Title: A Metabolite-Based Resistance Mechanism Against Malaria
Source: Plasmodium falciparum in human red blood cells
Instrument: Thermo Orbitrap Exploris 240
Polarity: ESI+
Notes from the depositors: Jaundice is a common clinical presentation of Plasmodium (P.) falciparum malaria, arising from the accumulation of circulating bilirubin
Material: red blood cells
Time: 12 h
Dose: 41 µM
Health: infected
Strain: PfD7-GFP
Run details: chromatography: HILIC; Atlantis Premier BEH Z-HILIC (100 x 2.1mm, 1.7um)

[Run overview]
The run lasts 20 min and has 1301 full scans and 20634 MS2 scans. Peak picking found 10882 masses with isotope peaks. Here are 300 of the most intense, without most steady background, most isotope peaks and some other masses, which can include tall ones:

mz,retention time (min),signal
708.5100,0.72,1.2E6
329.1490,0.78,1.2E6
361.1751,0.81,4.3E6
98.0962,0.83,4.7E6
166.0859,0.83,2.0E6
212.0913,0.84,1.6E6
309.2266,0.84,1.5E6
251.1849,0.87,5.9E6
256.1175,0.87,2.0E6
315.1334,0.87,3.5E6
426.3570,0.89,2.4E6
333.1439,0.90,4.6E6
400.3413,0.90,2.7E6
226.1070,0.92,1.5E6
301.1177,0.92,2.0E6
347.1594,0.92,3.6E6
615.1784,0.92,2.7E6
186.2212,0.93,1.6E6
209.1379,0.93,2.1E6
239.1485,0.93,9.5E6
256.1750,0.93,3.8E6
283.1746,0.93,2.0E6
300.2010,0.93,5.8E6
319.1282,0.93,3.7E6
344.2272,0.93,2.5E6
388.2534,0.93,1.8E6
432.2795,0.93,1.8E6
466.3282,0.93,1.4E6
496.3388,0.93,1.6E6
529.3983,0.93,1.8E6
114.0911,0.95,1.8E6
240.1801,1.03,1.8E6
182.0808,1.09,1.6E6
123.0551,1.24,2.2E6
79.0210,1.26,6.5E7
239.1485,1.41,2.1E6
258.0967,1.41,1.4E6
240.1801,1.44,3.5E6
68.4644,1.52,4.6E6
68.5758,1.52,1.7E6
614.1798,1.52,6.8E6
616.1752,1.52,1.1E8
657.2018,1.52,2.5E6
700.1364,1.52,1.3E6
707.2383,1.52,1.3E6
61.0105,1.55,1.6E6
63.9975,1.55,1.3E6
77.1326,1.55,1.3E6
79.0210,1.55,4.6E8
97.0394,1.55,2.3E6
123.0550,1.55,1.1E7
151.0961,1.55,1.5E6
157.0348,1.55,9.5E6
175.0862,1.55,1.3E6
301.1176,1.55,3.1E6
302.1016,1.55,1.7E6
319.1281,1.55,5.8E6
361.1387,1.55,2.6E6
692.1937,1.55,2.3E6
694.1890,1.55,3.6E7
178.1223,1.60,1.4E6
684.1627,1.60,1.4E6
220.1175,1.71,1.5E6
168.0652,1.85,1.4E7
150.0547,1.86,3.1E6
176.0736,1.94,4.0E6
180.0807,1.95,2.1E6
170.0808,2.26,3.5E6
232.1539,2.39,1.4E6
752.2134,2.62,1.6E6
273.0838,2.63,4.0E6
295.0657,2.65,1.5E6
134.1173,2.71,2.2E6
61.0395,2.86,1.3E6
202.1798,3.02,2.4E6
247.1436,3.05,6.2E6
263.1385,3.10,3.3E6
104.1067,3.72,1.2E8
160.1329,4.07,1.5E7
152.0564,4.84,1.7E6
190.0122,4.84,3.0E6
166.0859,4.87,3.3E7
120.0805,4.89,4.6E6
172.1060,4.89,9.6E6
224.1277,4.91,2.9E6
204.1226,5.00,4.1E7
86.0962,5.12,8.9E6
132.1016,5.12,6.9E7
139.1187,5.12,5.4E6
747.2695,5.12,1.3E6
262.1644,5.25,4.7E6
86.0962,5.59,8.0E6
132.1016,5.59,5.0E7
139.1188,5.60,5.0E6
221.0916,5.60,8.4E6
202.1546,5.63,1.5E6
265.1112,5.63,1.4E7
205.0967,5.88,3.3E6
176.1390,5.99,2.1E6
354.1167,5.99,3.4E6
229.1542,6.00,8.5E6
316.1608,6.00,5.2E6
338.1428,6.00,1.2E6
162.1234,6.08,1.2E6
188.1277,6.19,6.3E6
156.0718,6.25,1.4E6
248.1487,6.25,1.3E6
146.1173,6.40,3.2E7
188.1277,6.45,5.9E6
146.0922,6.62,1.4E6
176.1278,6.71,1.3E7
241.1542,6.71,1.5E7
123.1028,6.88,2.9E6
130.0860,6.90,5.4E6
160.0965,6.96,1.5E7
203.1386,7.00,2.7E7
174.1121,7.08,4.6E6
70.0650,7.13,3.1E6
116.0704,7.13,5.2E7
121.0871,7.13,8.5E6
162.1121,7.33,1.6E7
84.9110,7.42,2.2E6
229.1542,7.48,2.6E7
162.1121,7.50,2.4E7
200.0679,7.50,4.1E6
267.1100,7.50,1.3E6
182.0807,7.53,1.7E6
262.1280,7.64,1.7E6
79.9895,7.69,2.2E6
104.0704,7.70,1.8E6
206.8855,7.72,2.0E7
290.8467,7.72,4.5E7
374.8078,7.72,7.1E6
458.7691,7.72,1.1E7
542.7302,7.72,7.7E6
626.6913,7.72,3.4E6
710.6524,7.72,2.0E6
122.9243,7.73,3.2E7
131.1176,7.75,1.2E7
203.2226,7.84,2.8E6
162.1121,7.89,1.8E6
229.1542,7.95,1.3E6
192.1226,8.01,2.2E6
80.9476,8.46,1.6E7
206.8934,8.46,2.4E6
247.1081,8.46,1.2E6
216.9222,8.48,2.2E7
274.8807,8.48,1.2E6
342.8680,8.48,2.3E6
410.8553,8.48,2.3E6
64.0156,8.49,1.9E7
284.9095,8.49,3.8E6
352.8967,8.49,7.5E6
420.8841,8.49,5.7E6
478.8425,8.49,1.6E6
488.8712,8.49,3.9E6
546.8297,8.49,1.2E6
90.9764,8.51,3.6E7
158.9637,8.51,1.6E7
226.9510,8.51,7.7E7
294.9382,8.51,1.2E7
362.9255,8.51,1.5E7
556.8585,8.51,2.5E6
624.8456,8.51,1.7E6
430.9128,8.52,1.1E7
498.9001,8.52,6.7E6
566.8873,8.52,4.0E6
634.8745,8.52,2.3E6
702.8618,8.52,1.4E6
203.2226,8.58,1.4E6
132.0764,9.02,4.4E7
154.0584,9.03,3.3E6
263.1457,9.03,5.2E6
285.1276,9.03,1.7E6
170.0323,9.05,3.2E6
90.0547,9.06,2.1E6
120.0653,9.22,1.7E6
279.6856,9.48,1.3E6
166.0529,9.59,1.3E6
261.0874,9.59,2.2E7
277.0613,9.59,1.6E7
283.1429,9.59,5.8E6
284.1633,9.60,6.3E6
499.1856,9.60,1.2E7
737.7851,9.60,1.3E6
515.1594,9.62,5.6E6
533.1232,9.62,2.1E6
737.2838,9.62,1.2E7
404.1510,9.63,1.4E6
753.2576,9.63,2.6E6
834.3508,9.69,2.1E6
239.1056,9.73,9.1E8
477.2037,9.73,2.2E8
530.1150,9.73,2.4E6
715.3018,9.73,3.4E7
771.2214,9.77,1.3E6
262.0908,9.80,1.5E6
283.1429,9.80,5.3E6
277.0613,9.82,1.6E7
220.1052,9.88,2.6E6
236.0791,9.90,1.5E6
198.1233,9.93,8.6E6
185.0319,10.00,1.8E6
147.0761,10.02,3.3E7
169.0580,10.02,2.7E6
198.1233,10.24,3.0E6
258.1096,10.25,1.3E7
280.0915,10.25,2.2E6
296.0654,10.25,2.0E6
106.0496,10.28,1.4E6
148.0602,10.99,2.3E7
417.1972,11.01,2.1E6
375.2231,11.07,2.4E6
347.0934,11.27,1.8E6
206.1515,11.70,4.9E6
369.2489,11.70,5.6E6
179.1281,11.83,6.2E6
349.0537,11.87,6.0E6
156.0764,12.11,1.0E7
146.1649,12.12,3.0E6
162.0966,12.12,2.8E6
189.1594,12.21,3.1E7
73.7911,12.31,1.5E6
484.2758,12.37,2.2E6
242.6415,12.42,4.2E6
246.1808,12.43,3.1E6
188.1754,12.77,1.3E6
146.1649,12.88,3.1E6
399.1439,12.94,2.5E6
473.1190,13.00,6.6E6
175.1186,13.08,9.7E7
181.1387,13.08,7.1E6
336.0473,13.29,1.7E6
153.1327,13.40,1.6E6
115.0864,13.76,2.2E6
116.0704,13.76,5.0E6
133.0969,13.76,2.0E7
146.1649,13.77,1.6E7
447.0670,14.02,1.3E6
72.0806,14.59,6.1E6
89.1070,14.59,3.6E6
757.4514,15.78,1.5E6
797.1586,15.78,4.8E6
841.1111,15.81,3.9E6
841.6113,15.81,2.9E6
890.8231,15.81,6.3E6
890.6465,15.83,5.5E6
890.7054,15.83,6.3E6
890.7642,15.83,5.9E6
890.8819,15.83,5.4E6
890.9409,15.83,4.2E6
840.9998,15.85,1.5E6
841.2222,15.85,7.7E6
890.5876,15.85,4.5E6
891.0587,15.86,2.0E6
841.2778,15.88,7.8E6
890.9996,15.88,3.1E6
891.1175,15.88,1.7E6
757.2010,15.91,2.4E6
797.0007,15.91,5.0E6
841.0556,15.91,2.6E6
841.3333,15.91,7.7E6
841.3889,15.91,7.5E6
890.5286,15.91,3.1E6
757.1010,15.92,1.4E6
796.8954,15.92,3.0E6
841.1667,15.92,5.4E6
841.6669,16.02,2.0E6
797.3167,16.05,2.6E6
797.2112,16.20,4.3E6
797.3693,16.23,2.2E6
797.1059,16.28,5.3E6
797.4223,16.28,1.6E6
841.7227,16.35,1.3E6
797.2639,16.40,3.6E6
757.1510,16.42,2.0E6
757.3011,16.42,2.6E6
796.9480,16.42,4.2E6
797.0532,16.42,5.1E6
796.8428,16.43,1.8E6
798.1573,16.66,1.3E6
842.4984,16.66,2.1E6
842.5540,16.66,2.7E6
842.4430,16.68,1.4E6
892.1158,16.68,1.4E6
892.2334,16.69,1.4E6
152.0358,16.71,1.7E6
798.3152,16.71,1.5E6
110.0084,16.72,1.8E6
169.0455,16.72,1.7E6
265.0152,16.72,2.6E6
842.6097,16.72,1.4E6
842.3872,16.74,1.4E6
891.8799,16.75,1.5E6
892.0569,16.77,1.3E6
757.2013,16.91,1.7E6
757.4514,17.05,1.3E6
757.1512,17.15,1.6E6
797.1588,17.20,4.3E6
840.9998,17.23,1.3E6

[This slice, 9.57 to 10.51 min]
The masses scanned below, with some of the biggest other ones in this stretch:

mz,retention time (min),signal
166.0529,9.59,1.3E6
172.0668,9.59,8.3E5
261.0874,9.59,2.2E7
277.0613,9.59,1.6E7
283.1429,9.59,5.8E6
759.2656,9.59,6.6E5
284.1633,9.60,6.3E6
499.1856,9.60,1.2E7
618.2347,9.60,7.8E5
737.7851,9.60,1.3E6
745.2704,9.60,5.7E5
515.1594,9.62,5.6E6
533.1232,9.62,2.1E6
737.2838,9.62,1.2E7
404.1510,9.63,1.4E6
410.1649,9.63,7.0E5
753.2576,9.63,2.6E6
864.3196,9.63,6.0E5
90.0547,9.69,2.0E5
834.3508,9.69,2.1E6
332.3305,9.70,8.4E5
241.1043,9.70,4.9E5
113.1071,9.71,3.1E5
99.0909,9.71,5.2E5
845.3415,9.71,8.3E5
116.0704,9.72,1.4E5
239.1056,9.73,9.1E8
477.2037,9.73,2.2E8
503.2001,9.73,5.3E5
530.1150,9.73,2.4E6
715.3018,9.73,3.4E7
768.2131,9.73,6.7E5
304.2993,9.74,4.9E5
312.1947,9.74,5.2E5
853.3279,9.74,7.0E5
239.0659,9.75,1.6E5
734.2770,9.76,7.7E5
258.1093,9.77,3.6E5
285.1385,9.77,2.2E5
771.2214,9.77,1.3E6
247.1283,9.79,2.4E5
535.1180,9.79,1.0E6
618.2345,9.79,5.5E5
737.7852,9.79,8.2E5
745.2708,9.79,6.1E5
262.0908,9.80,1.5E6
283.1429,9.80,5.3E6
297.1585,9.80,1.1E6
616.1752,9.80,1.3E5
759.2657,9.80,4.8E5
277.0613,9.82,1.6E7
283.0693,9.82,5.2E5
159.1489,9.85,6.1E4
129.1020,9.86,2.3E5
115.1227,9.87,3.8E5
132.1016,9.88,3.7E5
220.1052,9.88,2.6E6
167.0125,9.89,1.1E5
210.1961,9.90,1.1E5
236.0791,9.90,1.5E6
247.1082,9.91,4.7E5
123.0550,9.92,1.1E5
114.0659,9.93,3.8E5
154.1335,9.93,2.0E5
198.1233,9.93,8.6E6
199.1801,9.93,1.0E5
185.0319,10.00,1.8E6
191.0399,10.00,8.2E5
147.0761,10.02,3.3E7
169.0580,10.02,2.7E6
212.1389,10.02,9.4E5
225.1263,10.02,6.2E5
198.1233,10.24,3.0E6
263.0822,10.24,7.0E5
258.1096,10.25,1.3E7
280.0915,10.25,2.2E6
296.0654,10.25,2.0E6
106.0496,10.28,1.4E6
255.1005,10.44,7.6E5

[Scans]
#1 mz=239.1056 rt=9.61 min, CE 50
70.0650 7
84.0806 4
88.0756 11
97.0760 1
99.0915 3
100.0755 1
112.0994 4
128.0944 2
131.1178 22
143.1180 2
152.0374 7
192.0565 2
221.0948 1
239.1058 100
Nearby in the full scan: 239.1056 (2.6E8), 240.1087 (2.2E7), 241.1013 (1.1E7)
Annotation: 4-(2-Hydroxyethyl)-1-piperazineethanesulfonic acid, C8H18N2O4S, [M+H]+, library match (level 2). SMILES O=S(=O)([O-])CCN1CC[NH+](CCO)CC1.
Peak assignments:
- 70.0650 = C4H8N+
- 84.0806 = C5H10N+
- 88.0756 = C4H10NO+
- 97.0760 = C5H9N2+
- 99.0915 = C5H11N2+
- 100.0755 = C5H10NO+
- 131.1178 = C6H15N2O+
- 143.1180 = C7H15N2O+ loss of CH4O3S
- 152.0374 = C4H10NO3S+ loss of C4H9NO
- 221.0948 = C8H17N2O3S+ loss of H2O
- 239.1058 = C8H19N2O4S+ (precursor)

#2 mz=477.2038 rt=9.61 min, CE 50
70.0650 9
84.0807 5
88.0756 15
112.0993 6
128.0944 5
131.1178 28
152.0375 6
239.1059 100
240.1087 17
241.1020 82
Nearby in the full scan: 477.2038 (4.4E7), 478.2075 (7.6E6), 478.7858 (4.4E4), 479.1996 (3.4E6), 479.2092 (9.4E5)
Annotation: Elutes with scan 1, and together they fit one molecule, C8H18N2O4S, as [M+H]+ there and [2M+H]+ here. So this ion is probably C16H37N4O8S2+.
Peak assignments:
- 70.0650 = C4H8N+
- 84.0807 = C5H10N+
- 88.0756 = C4H10NO+
- 131.1178 = C6H15N2O+
- 152.0375 = C4H10NO3S+
- 241.1020 = C7H17N2O7+

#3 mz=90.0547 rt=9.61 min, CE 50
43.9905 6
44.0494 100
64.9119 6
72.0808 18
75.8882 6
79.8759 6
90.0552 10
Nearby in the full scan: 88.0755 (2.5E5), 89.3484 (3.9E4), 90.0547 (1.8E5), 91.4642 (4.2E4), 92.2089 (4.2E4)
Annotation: Likely formula C3H7NO2 ([M+H]+, ion C3H8NO2+). (p = 0.92).
Peak assignments:
- 44.0494 = C2H6N+ loss of CH2O2
- 90.0552 = C3H8NO2+ (precursor)
Ranked candidates for C3H7NO2 [M+H]+:
- Sarcosine, CNCC(=O)O (34%)
- beta-Alanine, NCCC(=O)O (3%)
- none of these (63%)

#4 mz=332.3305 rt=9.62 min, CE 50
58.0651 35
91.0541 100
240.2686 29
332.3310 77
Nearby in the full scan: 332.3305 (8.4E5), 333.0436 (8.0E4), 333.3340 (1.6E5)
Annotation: Ion formula C23H42N+; adduct and structure open. (p = 1.00).
Peak assignments:
- 58.0651 = C3H8N+
- 91.0541 = C7H7+
- 240.2686 = C16H34N+ loss of C7H8
- 332.3310 = C23H42N+ (precursor)

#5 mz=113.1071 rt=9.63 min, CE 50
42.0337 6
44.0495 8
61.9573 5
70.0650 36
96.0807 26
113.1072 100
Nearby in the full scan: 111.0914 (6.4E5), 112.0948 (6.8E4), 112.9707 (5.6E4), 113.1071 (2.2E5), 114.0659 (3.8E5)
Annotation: Ion formula C6H13N2+; adduct and structure open. (p = 1.00).
Peak assignments:
- 42.0337 = C2H4N+ loss of C4H9N
- 44.0495 = C2H6N+ loss of C4H7N
- 70.0650 = C4H8N+ loss of C2H5N
- 96.0807 = C6H10N+ loss of NH3
- 113.1072 = C6H13N2+ (precursor)

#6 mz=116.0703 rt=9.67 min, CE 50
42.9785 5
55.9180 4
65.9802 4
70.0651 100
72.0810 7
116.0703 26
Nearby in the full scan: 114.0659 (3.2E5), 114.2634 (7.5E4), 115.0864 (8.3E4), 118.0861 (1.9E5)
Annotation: Likely formula C5H9NO2 ([M+H]+, ion C5H10NO2+). (p = 0.97).
Peak assignments:
- 70.0651 = C4H8N+ loss of CH2O2
- 72.0810 = C4H10N+ loss of CO2
- 116.0703 = C5H10NO2+ (precursor)
Ranked candidates for C5H9NO2 [M+H]+:
- Proline, O=C(O)C1CCCN1 (37%)
- Allylglycine, C=CCC(N)C(=O)O (4%)
- none of these (59%)

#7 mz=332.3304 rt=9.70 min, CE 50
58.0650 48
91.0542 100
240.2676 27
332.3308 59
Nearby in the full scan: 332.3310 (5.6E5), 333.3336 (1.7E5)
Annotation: [M]+ of C23H42N: Benzyl-dimethyl-tetradecylammonium, CCCCCCCCCCCCCC[N+](C)(C)Cc1ccccc1, or an isomer much like it. (p = 0.96).
Peak assignments:
- 58.0650 = C3H8N+
- 91.0542 = C7H7+
- 240.2676 = C16H34N+ loss of C7H8
- 332.3308 = C23H42N+ (precursor)

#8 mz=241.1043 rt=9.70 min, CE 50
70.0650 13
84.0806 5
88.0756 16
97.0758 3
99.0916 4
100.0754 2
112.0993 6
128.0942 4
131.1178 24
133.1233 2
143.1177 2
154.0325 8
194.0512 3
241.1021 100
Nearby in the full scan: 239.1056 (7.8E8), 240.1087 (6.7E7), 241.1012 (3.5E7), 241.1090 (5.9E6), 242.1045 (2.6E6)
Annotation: Low-mass fragments fit 131.1178 C6H15N2O+, 100.0754 C5H10NO+, 99.0916 C5H11N2+, 97.0758 C5H9N2+, 88.0756 C4H10NO+, 84.0806 C5H10N+, 70.0650 C4H8N+. Commonly read as 84.0806 (lysine or pipecolate immonium), 70.0650 (proline immonium), though other structures fit. Formula: undetermined. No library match. The spectrum may be mixed.

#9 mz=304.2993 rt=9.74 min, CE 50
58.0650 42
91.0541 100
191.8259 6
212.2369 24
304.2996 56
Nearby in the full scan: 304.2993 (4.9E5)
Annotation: [M]+ of C21H38N: Benzododecinium, CCCCCCCCCCCC[N+](C)(C)Cc1ccccc1, or an isomer much like it. (p = 0.97).
Peak assignments:
- 58.0650 = C3H8N+
- 91.0541 = C7H7+
- 212.2369 = C14H30N+ loss of C7H8
- 304.2996 = C21H38N+ (precursor)

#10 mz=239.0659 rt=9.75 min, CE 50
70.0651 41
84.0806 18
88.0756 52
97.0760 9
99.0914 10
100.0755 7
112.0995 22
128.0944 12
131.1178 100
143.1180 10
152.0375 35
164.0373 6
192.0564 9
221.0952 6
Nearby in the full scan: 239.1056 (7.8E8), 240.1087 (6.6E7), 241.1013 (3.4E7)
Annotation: Low-mass fragments fit 97.0760 C5H9N2+, 70.0651 C4H8N+. Commonly read as 70.0651 (proline immonium), though other structures fit. Formula: undetermined. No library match. The spectrum may be mixed.

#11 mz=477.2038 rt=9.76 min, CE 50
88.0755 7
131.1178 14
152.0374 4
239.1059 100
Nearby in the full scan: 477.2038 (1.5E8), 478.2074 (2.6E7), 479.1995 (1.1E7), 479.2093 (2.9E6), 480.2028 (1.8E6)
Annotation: Comes out with scan 1, and the two masses fit one molecule, C8H18N2O4S, as [M+H]+ there and [2M+H]+ here. The ion is then C16H37N4O8S2+.
Peak assignments:
- 88.0755 = C4H10NO+
- 131.1178 = C6H15N2O+
- 152.0374 = C4H10NO3S+

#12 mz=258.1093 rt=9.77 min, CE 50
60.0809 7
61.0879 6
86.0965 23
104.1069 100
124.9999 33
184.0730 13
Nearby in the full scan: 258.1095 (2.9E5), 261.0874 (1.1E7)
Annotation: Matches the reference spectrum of Glycero-3-phosphocholine. Formula C8H21NO6P, ion [M]+, structure C[N+](C)(C)CCOP(=O)(O)OCC(O)CO.
Peak assignments:
- 60.0809 = C3H10N+
- 86.0965 = C5H12N+
- 104.1069 = C5H14NO+
- 124.9999 = C2H6O4P+
- 184.0730 = C5H15NO4P+ loss of C3H6O2

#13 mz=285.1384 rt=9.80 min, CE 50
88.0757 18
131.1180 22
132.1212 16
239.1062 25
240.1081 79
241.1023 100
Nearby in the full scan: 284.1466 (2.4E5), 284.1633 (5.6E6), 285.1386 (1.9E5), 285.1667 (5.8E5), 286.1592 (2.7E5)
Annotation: Low-mass fragments fit 131.1180 C6H15N2O+, 88.0757 C4H10NO+. Formula: undetermined. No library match. The spectrum may be mixed.

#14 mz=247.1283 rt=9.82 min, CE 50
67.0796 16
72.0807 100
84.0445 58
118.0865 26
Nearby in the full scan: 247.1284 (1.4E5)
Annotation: Likely formula C10H18N2O5 ([M+H]+, ion C10H19N2O5+). (p = 0.99). Likely class: Carboxylic acids and derivatives.
Peak assignments:
- 72.0807 = C4H10N+
- 84.0445 = C4H6NO+
- 118.0865 = C5H12NO2+
Ranked candidates for C10H18N2O5 [M+H]+:
- gamma-glutamylvaline, CC(C)C(NC(=O)CCC(N)C(=O)O)C(=O)O (29%)
- H-glu-val-oh, CC(C)C(NC(=O)C(N)CCC(=O)O)C(=O)O (11%)
- none of these (60%)

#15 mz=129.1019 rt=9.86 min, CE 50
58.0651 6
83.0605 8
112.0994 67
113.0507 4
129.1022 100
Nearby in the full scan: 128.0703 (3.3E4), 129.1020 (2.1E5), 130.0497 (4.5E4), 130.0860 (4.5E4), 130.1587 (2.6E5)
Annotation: Likely formula C6H12N2O ([M+H]+, ion C6H13N2O+). (p = 0.72).
Peak assignments:
- 58.0651 = C3H8N+ loss of C3H5NO
- 83.0605 = C4H7N2+ loss of C2H6O
- 129.1022 = C6H13N2O+ (precursor)
Ranked candidates:
- 1-ethyl-3-methyl-4,5-dihydroimidazol-1-ium-4-ol, CC[N+]1=CN(C)C(O)C1 as [M]+ (15%)
- 4-hydroxy-1,5-dimethyl-2,3-dihydropyrazine, CC1=CN(C)CCN1O as [M+H]+ (4%)
- none of these (81%)

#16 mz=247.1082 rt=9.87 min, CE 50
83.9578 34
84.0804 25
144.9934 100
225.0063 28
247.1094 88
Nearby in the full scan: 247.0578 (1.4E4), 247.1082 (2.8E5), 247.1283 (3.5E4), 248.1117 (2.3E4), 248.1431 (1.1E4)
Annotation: Ion formula C8H20N2NaO3S+; adduct and structure open. This ion alone may not settle the call. (p = 0.98).
Peak assignments:
- 84.0804 = C5H10N+
- 144.9934 = C3H6NaO3S+
- 247.1094 = C8H20N2NaO3S+ (precursor)

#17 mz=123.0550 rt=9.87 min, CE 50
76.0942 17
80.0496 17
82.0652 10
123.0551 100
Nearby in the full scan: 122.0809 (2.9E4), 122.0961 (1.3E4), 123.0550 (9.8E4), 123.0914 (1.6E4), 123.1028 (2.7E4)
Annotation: Likely formula C6H6N2O ([M+H]+, ion C6H7N2O+).

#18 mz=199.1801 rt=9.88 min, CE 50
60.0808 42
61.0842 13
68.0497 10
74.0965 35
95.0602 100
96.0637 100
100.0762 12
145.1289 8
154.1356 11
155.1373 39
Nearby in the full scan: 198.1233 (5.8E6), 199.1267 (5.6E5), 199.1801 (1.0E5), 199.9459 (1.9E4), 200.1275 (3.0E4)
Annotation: Best ion formula, uncertain: C11H23N2O+. (p = 0.54) The spectrum may be mixed.
Peak assignments:
- 60.0808 = C3H10N+
- 68.0497 = C4H6N+
- 74.0965 = C4H12N+
- 95.0602 = C5H7N2+
- 100.0762 = C5H10NO+ loss of C6H13N

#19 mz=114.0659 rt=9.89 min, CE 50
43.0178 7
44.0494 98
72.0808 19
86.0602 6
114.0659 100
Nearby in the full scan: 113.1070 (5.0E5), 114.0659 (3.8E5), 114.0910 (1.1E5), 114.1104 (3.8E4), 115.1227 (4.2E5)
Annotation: [M+H]+ of C4H7N3O, probably Creatinine, CN1CC(=O)NC1=N. (p = 0.87).
Peak assignments:
- 43.0178 = C2H3O+ loss of C2H5N3
- 44.0494 = C2H6N+ loss of C2H2N2O
- 114.0659 = C4H8N3O+ (precursor)
Ranked candidates for C4H7N3O [M+H]+:
- Creatinine, CN1CC(=O)NC1=N (87%)
- none of these (13%)

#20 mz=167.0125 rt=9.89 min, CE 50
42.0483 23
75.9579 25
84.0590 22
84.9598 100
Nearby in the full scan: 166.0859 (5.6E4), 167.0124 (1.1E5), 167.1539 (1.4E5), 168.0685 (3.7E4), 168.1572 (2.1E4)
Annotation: Likely inorganic or metal-containing ion. (p = 0.65) The spectrum may be mixed.

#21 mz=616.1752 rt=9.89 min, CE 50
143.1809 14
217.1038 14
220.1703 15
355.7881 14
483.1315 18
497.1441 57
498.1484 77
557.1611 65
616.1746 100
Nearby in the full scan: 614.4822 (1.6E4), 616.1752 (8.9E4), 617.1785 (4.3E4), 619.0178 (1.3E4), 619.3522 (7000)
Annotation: Formula candidates: C35H29F3NO4S+ 0.24. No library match.

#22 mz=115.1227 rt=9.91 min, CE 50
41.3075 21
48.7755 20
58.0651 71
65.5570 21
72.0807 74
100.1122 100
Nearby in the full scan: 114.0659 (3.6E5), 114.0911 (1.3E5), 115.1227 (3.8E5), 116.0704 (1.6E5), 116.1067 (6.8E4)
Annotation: Ion formula C6H15N2+; adduct and structure open.

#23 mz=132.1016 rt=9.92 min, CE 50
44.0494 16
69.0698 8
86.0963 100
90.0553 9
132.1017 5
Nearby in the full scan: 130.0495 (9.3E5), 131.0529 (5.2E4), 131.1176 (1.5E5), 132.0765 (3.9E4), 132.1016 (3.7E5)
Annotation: [M+H]+ of C6H13NO2; probably Leucine, CC(C)CC(N)C(=O)O or a near isomer. (p = 0.82).
Peak assignments:
- 44.0494 = C2H6N+ loss of C4H8O2
- 69.0698 = C5H9+ loss of CH5NO2
- 86.0963 = C5H12N+ loss of CH2O2
- 90.0553 = C3H8NO2+ loss of C3H6
- 132.1017 = C6H14NO2+ (precursor)

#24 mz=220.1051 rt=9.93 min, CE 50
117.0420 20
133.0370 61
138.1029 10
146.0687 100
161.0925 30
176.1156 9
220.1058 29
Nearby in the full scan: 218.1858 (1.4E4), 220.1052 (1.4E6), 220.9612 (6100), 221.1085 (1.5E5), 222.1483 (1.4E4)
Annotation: Tentatively Hercynine, C[N+](C)(C)C(Cc1cnc[nH]1)C(=O)[O-] (C9H15N3O2, [M+Na]+). (p = 0.58). Likely class: Carboxylic acids and derivatives.
Peak assignments:
- 117.0420 = C5H6N2Na+
- 133.0370 = C5H6N2NaO+ loss of C4H9NO
- 138.1029 = C7H12N3+ loss of C2H3NaO2
- 146.0687 = C6H9N3Na+ loss of C3H6O2
- 176.1156 = C8H15N3Na+ loss of CO2
- 220.1058 = C9H15N3NaO2+ (precursor)
Ranked candidates for C9H15N3O2 [M+Na]+:
- Hercynine, C[N+](C)(C)C(Cc1cnc[nH]1)C(=O)[O-] (58%)
- none of these (42%)

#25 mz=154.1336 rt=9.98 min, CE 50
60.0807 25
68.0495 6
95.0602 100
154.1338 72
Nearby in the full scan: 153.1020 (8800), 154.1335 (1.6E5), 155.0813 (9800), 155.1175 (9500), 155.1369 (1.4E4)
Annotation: Ion formula C8H16N3+; adduct and structure open. Possibly formed in the source. (p = 1.00).
Peak assignments:
- 60.0807 = C3H10N+ loss of C5H6N2
- 68.0495 = C4H6N+ loss of C4H10N2
- 95.0602 = C5H7N2+ loss of C3H9N
- 154.1338 = C8H16N3+ (precursor)

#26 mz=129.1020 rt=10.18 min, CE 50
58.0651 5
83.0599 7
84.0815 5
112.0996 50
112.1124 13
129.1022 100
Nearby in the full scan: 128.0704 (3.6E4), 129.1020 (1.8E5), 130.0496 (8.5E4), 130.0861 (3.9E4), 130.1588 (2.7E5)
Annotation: Ion formula C6H13N2O+; adduct and structure open. (p = 1.00).
Peak assignments:
- 58.0651 = C3H8N+ loss of C3H5NO
- 83.0599 = C4H7N2+ loss of C2H6O
- 84.0815 = C5H10N+ loss of CH3NO
- 129.1022 = C6H13N2O+ (precursor)
Ranked candidates for C6H12N2O [M+H]+:
- 1-oxido-4-aza-1-azoniabicyclo[2.2.2]octane, [O-][N+]12CCN(CC1)CC2 (22%)
- 6-hydroxy-1,6-diazabicyclo[3.2.1]octane, ON1CN2CCCC1C2 (4%)
- none of these (74%)

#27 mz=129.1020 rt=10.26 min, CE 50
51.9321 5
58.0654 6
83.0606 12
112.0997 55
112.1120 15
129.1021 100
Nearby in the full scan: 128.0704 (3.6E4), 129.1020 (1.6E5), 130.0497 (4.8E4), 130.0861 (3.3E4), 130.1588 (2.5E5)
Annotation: Ion formula C6H13N2O+; adduct and structure open. (p = 1.00).
Peak assignments:
- 58.0654 = C3H8N+ loss of C3H5NO
- 83.0606 = C4H7N2+ loss of C2H6O
- 129.1021 = C6H13N2O+ (precursor)
Ranked candidates for C6H12N2O [M+H]+:
- 1-oxido-4-aza-1-azoniabicyclo[2.2.2]octane, [O-][N+]12CCN(CC1)CC2 (22%)
- 6-hydroxy-1,6-diazabicyclo[3.2.1]octane, ON1CN2CCCC1C2 (4%)
- none of these (74%)

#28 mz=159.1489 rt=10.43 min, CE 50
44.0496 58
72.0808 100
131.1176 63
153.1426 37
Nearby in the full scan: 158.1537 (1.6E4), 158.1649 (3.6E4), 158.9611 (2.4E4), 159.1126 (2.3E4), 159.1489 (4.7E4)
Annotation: Ion formula C8H19N2O+; adduct and structure open. (p = 0.99).
Peak assignments:
- 44.0496 = C2H6N+
- 72.0808 = C4H10N+ loss of C4H9NO
- 131.1176 = C6H15N2O+ loss of C2H4

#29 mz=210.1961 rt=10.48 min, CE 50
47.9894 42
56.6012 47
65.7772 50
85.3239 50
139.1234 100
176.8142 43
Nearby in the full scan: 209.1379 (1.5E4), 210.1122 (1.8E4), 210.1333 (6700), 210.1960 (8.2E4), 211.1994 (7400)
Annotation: Best ion formula, uncertain: C12H24N3+. Much of the strong signal is not assigned to this ion.

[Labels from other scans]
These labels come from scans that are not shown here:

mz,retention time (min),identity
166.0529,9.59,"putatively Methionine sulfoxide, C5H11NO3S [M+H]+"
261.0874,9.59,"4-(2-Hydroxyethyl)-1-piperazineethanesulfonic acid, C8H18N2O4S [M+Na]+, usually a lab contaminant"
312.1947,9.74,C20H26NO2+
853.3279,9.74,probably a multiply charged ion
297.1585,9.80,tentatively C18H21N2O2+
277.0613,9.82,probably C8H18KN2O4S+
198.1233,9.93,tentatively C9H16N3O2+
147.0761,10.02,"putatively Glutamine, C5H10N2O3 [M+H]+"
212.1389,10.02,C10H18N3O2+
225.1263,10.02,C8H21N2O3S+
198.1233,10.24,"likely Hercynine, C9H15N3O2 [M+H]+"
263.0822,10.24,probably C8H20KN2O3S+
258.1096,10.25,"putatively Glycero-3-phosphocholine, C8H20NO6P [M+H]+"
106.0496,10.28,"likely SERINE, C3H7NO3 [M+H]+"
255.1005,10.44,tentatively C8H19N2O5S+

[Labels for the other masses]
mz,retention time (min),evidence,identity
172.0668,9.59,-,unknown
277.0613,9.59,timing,"probably [M+K]+ of the molecule that gives 261.0874 (C8H18N2O4S), usually a lab contaminant"
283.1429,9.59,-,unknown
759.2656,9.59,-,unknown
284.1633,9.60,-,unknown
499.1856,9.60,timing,"probably [2M+Na]+ of the molecule that gives 261.0874 (C8H18N2O4S), usually a lab contaminant"
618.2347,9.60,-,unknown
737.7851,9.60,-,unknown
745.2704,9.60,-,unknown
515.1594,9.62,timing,"probably [2M+K]+ of the molecule that gives 261.0874 (C8H18N2O4S), usually a lab contaminant"
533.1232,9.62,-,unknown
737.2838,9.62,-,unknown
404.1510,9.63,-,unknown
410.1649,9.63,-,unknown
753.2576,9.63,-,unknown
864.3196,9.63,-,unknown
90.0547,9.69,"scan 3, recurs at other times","probably C3H7NO2 [M+H]+ (perhaps background, or a peak's tail)"
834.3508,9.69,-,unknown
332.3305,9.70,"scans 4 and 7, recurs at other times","Benzyl-dimethyl-tetradecylammonium or an isomer, C23H42N [M]+, usually a lab contaminant (perhaps background, or a peak's tail)"
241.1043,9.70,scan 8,unknown
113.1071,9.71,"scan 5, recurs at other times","C6H13N2+ (perhaps background, or a peak's tail)"
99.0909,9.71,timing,"probably an in-source fragment of the molecule that gives 239.1056 (C8H18N2O4S), usually a lab contaminant"
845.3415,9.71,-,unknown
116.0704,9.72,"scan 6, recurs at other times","probably C5H9NO2 [M+H]+ (perhaps background, or a peak's tail)"
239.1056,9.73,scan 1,"putatively 4-(2-Hydroxyethyl)-1-piperazineethanesulfonic acid, C8H18N2O4S [M+H]+, usually a lab contaminant"
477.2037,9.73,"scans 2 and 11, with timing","probably [2M+H]+ of the molecule that gives 239.1056 (C8H18N2O4S), usually a lab contaminant"
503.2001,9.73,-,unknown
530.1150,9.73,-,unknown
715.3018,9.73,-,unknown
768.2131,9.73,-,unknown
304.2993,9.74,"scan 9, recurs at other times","Benzododecinium or an isomer, C21H38N [M]+, usually a lab contaminant (perhaps background, or a peak's tail)"
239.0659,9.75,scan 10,unknown
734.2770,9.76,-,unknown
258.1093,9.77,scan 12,"putatively Glycero-3-phosphocholine, C8H21NO6P [M]+"
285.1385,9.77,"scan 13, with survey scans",probably an isotope peak of 283.1429
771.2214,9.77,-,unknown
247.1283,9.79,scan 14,probably C10H18N2O5 [M+H]+
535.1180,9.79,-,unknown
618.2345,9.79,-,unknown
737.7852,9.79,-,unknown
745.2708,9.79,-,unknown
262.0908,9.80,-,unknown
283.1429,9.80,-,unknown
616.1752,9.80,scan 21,unknown
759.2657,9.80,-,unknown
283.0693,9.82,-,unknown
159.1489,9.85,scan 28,C8H19N2O+
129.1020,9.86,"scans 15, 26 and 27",probably C6H12N2O [M+H]+
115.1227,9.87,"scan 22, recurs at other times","probably C6H15N2+ (perhaps background, or a peak's tail)"
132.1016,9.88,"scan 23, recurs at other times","likely Leucine or an isomer, C6H13NO2 [M+H]+ (perhaps background, or a peak's tail)"
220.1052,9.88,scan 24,"tentatively Hercynine, C9H15N3O2 [M+Na]+"
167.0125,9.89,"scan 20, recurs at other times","probably an inorganic or metal-containing ion (perhaps background, or a peak's tail)"
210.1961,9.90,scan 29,tentatively C12H24N3+ (the spectrum may be mixed)
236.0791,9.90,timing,probably [M+K]+ of the molecule that gives 220.1052 (tentatively Hercynine)
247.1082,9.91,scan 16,probably C8H20N2NaO3S+
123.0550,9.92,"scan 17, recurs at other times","probably C6H6N2O [M+H]+ (perhaps background, or a peak's tail)"
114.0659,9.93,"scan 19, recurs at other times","likely Creatinine, C4H7N3O [M+H]+ (perhaps background, or a peak's tail)"
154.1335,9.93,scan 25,C8H16N3+
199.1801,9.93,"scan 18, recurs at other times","tentatively C11H23N2O+ (the spectrum may be mixed) (perhaps background, or a peak's tail)"
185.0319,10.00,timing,probably [M+K]+ of the molecule that gives 147.0761 (putatively Glutamine)
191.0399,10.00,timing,probably [M+2Na-H]+ of the molecule that gives 147.0761 (putatively Glutamine)
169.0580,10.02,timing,probably [M+Na]+ of the molecule that gives 147.0761 (putatively Glutamine)
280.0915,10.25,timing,probably [M+Na]+ of the molecule that gives 258.1096 (putatively Glycero-3-phosphocholine)
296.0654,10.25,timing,probably [M+K]+ of the molecule that gives 258.1096 (putatively Glycero-3-phosphocholine)

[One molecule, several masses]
- At 9.59 min, 4 masses probably come from one molecule, 4-(2-Hydroxyethyl)-1-piperazineethanesulfonic acid (C8H18N2O4S), usually a lab contaminant: 261.0874 [M+Na]+, 277.0613 [M+K]+, 499.1856 [2M+Na]+ and 515.1594 [2M+K]+.
- At 9.73 min, 3 masses probably come from one molecule, putatively 4-(2-Hydroxyethyl)-1-piperazineethanesulfonic acid (C8H18N2O4S), usually a lab contaminant: 239.1056 [M+H]+, 477.2037 [2M+H]+ and 99.0909 fragment.
- At 9.88 min, 2 masses probably come from one molecule, tentatively Hercynine (C9H15N3O2): 220.1052 [M+Na]+ and 236.0791 [M+K]+.
- At 10.02 min, 4 masses probably come from one molecule, putatively Glutamine (C5H10N2O3): 147.0761 [M+H]+, 169.0580 [M+Na]+, 185.0319 [M+K]+ and 191.0399 [M+2Na-H]+.
- At 10.25 min, 3 masses probably come from one molecule, putatively Glycero-3-phosphocholine (C8H20NO6P): 258.1096 [M+H]+, 280.0915 [M+Na]+ and 296.0654 [M+K]+.